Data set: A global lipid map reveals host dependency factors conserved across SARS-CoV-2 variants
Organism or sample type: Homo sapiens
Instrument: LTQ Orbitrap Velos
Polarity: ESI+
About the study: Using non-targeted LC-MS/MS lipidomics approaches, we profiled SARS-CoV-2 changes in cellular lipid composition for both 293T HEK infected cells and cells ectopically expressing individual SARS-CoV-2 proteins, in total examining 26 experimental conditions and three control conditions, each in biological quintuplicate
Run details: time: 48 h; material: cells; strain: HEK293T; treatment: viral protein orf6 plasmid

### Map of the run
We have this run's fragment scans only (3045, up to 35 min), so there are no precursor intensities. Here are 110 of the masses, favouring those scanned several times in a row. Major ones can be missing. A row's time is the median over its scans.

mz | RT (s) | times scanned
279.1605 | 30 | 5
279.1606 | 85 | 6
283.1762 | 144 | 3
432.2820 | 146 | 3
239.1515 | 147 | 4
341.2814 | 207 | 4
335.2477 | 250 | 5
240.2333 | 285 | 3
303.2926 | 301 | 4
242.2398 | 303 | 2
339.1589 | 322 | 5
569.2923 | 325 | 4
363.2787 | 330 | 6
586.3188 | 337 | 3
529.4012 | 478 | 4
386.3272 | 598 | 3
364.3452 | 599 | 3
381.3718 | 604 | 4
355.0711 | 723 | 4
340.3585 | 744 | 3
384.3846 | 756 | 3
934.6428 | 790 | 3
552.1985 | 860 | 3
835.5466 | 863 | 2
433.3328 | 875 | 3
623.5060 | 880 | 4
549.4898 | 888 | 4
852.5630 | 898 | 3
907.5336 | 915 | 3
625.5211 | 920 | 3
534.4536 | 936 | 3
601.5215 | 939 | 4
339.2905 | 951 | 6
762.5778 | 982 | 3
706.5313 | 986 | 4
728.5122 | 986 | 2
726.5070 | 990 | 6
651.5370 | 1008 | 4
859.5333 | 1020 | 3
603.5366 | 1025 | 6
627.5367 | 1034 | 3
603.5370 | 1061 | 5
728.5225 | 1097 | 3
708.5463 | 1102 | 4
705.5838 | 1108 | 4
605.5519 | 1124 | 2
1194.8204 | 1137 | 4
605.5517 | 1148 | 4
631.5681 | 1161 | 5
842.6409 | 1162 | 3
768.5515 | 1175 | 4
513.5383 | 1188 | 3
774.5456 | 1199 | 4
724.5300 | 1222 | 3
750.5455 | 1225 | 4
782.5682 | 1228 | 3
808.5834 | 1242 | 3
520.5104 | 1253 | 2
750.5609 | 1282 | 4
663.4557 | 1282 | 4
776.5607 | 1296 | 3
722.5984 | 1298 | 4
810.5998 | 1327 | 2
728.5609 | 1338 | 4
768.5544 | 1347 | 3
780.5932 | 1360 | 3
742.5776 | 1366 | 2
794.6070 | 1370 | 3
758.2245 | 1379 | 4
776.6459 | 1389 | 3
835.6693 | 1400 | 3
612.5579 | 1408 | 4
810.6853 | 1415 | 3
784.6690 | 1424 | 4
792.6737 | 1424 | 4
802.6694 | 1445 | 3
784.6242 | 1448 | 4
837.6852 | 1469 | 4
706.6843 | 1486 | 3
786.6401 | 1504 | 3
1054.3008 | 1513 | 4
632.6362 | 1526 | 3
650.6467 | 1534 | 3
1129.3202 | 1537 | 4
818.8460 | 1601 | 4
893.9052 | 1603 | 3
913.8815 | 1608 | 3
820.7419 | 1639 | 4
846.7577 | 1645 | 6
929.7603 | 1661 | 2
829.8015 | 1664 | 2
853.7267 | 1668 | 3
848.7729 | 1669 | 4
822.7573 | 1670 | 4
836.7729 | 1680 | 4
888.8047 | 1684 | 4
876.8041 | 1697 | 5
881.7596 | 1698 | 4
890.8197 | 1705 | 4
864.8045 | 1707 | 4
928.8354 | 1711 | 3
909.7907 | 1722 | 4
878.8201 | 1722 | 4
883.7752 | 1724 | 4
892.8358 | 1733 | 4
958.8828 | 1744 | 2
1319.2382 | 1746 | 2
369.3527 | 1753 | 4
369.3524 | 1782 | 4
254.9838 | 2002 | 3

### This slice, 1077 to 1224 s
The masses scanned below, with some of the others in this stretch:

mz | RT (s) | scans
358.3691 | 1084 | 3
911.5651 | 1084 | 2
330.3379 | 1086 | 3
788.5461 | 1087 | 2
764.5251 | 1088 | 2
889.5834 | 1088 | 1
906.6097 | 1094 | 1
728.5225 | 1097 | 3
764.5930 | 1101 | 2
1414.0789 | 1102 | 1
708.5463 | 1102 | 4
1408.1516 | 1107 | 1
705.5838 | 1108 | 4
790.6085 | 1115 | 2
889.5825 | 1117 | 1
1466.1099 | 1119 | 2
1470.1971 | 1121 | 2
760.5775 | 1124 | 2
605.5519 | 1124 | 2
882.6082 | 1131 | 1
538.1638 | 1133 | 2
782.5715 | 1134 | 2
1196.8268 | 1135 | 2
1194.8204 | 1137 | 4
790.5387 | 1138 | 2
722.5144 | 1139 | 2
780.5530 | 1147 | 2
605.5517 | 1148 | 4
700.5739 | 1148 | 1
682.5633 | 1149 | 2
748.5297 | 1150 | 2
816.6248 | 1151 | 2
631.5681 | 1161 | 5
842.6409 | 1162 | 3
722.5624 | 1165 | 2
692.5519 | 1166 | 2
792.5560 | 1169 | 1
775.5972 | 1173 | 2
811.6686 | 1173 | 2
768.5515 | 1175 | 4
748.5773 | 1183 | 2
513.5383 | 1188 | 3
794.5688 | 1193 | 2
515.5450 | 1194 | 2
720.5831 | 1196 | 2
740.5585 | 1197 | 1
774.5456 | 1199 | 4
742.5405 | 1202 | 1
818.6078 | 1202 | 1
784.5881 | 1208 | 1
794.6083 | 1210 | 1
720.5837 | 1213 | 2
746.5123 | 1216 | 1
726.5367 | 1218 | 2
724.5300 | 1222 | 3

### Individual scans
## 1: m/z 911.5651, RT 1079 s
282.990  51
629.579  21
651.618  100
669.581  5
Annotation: Best ion formula, uncertain: C47H85NaO13P+. A better scan would help confirm this.

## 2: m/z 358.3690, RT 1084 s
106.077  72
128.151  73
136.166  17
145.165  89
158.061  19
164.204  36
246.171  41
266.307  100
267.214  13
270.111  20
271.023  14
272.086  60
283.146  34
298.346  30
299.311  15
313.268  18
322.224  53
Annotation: Composition C22H48NO2+; not identified further. Some main peaks are unassigned, so the spectrum may be mixed.

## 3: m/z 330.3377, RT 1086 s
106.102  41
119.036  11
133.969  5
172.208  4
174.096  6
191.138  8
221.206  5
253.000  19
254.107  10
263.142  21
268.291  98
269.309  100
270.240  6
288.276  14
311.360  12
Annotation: Composition C20H44NO2+; not identified further. Some main peaks are unassigned, so the spectrum may be mixed.

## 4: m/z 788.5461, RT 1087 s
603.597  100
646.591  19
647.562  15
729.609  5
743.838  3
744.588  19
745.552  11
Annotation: A weak lead: PS 36:2, C42H78NO10P, [M+H]+. (p = 0.53).
Fragment ions:
647.562 C41H75O5+

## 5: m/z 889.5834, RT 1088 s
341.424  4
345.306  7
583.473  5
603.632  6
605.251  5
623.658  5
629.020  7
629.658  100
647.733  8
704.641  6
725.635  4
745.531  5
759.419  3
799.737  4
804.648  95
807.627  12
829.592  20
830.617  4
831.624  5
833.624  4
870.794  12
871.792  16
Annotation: Best ion formula, uncertain: C47H86O13P+. A better scan would help confirm this.

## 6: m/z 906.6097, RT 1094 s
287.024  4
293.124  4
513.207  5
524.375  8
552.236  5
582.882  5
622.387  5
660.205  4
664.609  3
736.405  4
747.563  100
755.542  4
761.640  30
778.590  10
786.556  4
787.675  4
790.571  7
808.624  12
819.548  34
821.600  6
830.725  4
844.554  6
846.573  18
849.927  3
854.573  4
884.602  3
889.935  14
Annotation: Best ion formula, uncertain: C47H89NO13P+. A better scan would help confirm this.

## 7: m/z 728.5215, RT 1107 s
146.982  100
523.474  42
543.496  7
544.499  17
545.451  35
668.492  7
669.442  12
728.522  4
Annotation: Likely formula C38H76NO8P ([M+Na]+, ion C38H76NNaO8P+). (p = 0.89).
Fragment ions:
728.522 C38H76NNaO8P+ (precursor)
523.474 C33H63O4+
146.982 C2H5NaO4P+

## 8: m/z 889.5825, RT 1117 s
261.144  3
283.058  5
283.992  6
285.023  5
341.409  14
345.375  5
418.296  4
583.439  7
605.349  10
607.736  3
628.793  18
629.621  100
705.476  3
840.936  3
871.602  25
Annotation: Best ion formula, uncertain: C47H86O13P+. A better scan would help confirm this.

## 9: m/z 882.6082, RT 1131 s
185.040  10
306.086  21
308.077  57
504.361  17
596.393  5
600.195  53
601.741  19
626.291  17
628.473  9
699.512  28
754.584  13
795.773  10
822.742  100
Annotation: Best ion formula, uncertain: C45H89NO13P+. This ion alone may not settle the call. Some main peaks are unassigned, so the spectrum may be mixed.

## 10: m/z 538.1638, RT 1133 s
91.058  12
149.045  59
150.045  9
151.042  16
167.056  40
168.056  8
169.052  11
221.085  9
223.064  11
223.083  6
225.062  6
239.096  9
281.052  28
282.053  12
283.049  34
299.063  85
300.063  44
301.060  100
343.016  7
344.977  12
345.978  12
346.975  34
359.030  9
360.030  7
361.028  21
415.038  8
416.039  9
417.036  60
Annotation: Low-mass fragments fit 168.056 C10H6N3+, 149.045 C5H9O5+. No confident formula. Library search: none.

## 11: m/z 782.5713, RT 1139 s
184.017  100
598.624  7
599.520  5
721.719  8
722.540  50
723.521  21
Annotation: Best ion formula, uncertain: C44H81NO8P+. A better scan would help confirm this. (p = 0.89).
Fragment ions:
723.521 C41H74NO7P+•
184.017 C7H7NO3P+

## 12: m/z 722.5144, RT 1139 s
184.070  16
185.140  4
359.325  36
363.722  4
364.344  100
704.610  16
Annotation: Composition C41H73NO7P+; not identified further. A better scan would help confirm this. Some main peaks are unassigned, so the spectrum may be mixed.

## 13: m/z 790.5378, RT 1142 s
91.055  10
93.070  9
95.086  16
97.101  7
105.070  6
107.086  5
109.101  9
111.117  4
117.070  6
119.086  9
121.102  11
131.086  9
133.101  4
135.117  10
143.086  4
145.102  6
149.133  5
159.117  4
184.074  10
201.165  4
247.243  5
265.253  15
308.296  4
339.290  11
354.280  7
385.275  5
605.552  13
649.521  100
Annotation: Composition C45H77NO8P+; not identified further. (p = 1.00). Likely class: Glycerophospholipids.
Fragment ions:
649.521 C43H69O4+
605.552 C39H73O4+
385.275 C25H37O3+
354.280 C24H36NO+
339.290 C21H39O3+
265.253 C18H33O+
247.243 C18H31+
184.074 C5H15NO4P+
159.117 C12H15+
149.133 C11H17+
145.102 C11H13+
135.117 C10H15+
133.101 C10H13+
131.086 C10H11+
121.102 C9H13+
119.086 C9H11+
117.070 C9H9+
109.101 C8H13+
107.086 C8H11+
105.070 C8H9+
97.101 C7H13+
95.086 C7H11+
93.070 C7H9+
91.055 C7H7+

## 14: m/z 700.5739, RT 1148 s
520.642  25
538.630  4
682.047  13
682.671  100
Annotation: Best ion formula, uncertain: C40H78NO8+. A better scan would help confirm this. Some main peaks are unassigned, so the spectrum may be mixed.

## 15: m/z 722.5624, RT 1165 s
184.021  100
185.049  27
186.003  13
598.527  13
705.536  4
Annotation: Tentative formulas, best first: C39H82NO6P2+ 0.15. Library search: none.

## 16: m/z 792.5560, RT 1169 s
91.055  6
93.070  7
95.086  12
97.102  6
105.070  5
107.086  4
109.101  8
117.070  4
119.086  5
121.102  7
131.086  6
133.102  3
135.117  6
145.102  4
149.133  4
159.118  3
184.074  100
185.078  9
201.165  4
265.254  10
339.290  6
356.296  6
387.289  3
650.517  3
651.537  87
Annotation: Composition C45H79NO8P+; not identified further. (p = 1.00). Likely class: Glycerophospholipids.
Fragment ions:
651.537 C43H71O4+
356.296 C24H38NO+
339.290 C21H39O3+
265.254 C18H33O+
201.165 C15H21+
184.074 C5H15NO4P+
149.133 C11H17+
135.117 C10H15+
131.086 C10H11+
121.102 C9H13+
119.086 C9H11+
117.070 C9H9+
109.101 C8H13+
105.070 C8H9+
97.102 C7H13+
95.086 C7H11+
93.070 C7H9+
91.055 C7H7+

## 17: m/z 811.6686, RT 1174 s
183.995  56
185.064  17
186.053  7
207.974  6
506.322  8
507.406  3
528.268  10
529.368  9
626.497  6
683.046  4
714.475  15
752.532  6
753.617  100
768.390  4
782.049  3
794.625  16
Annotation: Best ion formula, uncertain: C45H93N2NaO6P+.

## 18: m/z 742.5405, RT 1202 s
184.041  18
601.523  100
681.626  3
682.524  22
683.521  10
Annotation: PE 36:3, C41H76NO8P, [M+H]+; phosphatidylethanolamine by its class-specific fragments. Sum composition; the individual chains are not resolved.
Fragment ions:
184.041 C11H6NO2+

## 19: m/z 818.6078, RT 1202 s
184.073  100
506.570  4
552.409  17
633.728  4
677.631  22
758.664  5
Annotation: [M+H]+ of PC O-40:7, C48H84NO7P (rule-based lipid annotation). Sum composition; the individual chains are not resolved.

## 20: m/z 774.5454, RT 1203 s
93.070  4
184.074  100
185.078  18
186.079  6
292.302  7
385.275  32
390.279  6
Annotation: Composition C45H77NO7P+; not identified further. (p = 0.99). Likely class: Glycerophospholipids.
Fragment ions:
390.279 C20H41NO4P+
385.275 C25H37O3+
292.302 C20H38N+
184.074 C5H15NO4P+

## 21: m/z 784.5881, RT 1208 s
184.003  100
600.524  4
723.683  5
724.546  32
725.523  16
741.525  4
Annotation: Likely formula C44H82NO8P ([M+H]+, ion C44H83NO8P+). (p = 0.79)

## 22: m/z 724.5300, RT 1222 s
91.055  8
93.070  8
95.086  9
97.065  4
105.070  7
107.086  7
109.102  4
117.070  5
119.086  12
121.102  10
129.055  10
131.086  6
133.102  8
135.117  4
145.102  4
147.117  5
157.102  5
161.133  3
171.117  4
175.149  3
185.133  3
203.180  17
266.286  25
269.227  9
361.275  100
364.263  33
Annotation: Composition C41H75NO7P+; not identified further. (p = 1.00).
Fragment ions:
364.263 C18H39NO4P+
361.275 C23H37O3+
269.227 C20H29+
266.286 C18H36N+
203.180 C15H23+
171.117 C13H15+
157.102 C12H13+
147.117 C11H15+
133.102 C10H13+
131.086 C10H11+
129.055 C6H9O3+
121.102 C9H13+
119.086 C9H11+
117.070 C9H9+
109.102 C8H13+
107.086 C8H11+
105.070 C8H9+
95.086 C7H11+
93.070 C7H9+
91.055 C7H7+

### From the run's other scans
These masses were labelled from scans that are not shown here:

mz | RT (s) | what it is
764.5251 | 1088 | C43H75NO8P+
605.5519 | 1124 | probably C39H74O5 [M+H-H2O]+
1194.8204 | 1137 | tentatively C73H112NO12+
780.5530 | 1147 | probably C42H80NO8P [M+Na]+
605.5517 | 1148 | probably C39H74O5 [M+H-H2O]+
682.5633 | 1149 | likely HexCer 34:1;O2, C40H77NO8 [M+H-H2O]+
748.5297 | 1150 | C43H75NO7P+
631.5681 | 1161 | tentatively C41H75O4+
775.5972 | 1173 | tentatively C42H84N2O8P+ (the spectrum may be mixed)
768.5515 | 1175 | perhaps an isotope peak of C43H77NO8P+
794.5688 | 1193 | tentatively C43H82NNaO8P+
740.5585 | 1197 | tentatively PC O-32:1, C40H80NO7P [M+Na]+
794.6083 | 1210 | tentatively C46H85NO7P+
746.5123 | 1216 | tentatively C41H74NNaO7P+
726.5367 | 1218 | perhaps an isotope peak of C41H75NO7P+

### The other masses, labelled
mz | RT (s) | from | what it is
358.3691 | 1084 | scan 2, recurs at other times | probably C22H48NO2+ (the spectrum may be mixed) (perhaps background, or a peak's tail)
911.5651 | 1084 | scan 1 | tentatively C47H85NaO13P+
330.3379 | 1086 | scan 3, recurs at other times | probably C20H44NO2+ (the spectrum may be mixed) (perhaps background, or a peak's tail)
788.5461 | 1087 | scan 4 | tentatively PS 36:2, C42H78NO10P [M+H]+
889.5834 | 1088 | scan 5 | tentatively C47H86O13P+
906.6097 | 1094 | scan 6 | tentatively C47H89NO13P+
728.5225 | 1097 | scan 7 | probably C38H76NO8P [M+Na]+
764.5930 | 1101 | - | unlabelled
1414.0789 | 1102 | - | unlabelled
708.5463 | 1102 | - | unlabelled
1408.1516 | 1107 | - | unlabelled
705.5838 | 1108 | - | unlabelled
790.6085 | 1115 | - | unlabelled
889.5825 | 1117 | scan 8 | tentatively C47H86O13P+
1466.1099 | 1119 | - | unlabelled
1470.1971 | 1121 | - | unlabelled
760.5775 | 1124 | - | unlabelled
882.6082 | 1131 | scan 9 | tentatively C45H89NO13P+ (the spectrum may be mixed)
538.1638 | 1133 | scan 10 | unlabelled
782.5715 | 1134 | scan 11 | tentatively C44H81NO8P+
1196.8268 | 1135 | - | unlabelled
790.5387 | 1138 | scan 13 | C45H77NO8P+
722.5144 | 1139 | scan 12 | probably C41H73NO7P+ (the spectrum may be mixed)
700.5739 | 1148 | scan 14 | tentatively C40H78NO8+ (the spectrum may be mixed)
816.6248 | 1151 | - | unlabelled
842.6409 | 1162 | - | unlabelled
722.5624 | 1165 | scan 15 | unlabelled
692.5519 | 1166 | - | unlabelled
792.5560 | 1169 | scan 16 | C45H79NO8P+
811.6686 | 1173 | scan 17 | tentatively C45H93N2NaO6P+
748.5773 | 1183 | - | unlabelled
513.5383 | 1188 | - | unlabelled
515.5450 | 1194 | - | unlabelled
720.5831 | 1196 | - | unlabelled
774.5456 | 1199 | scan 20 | C45H77NO7P+
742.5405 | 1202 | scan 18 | PE 36:3, C41H76NO8P [M+H]+
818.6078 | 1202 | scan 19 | PC O-40:7, C48H84NO7P [M+H]+
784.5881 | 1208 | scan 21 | probably C44H82NO8P [M+H]+
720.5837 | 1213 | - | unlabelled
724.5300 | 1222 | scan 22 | C41H75NO7P+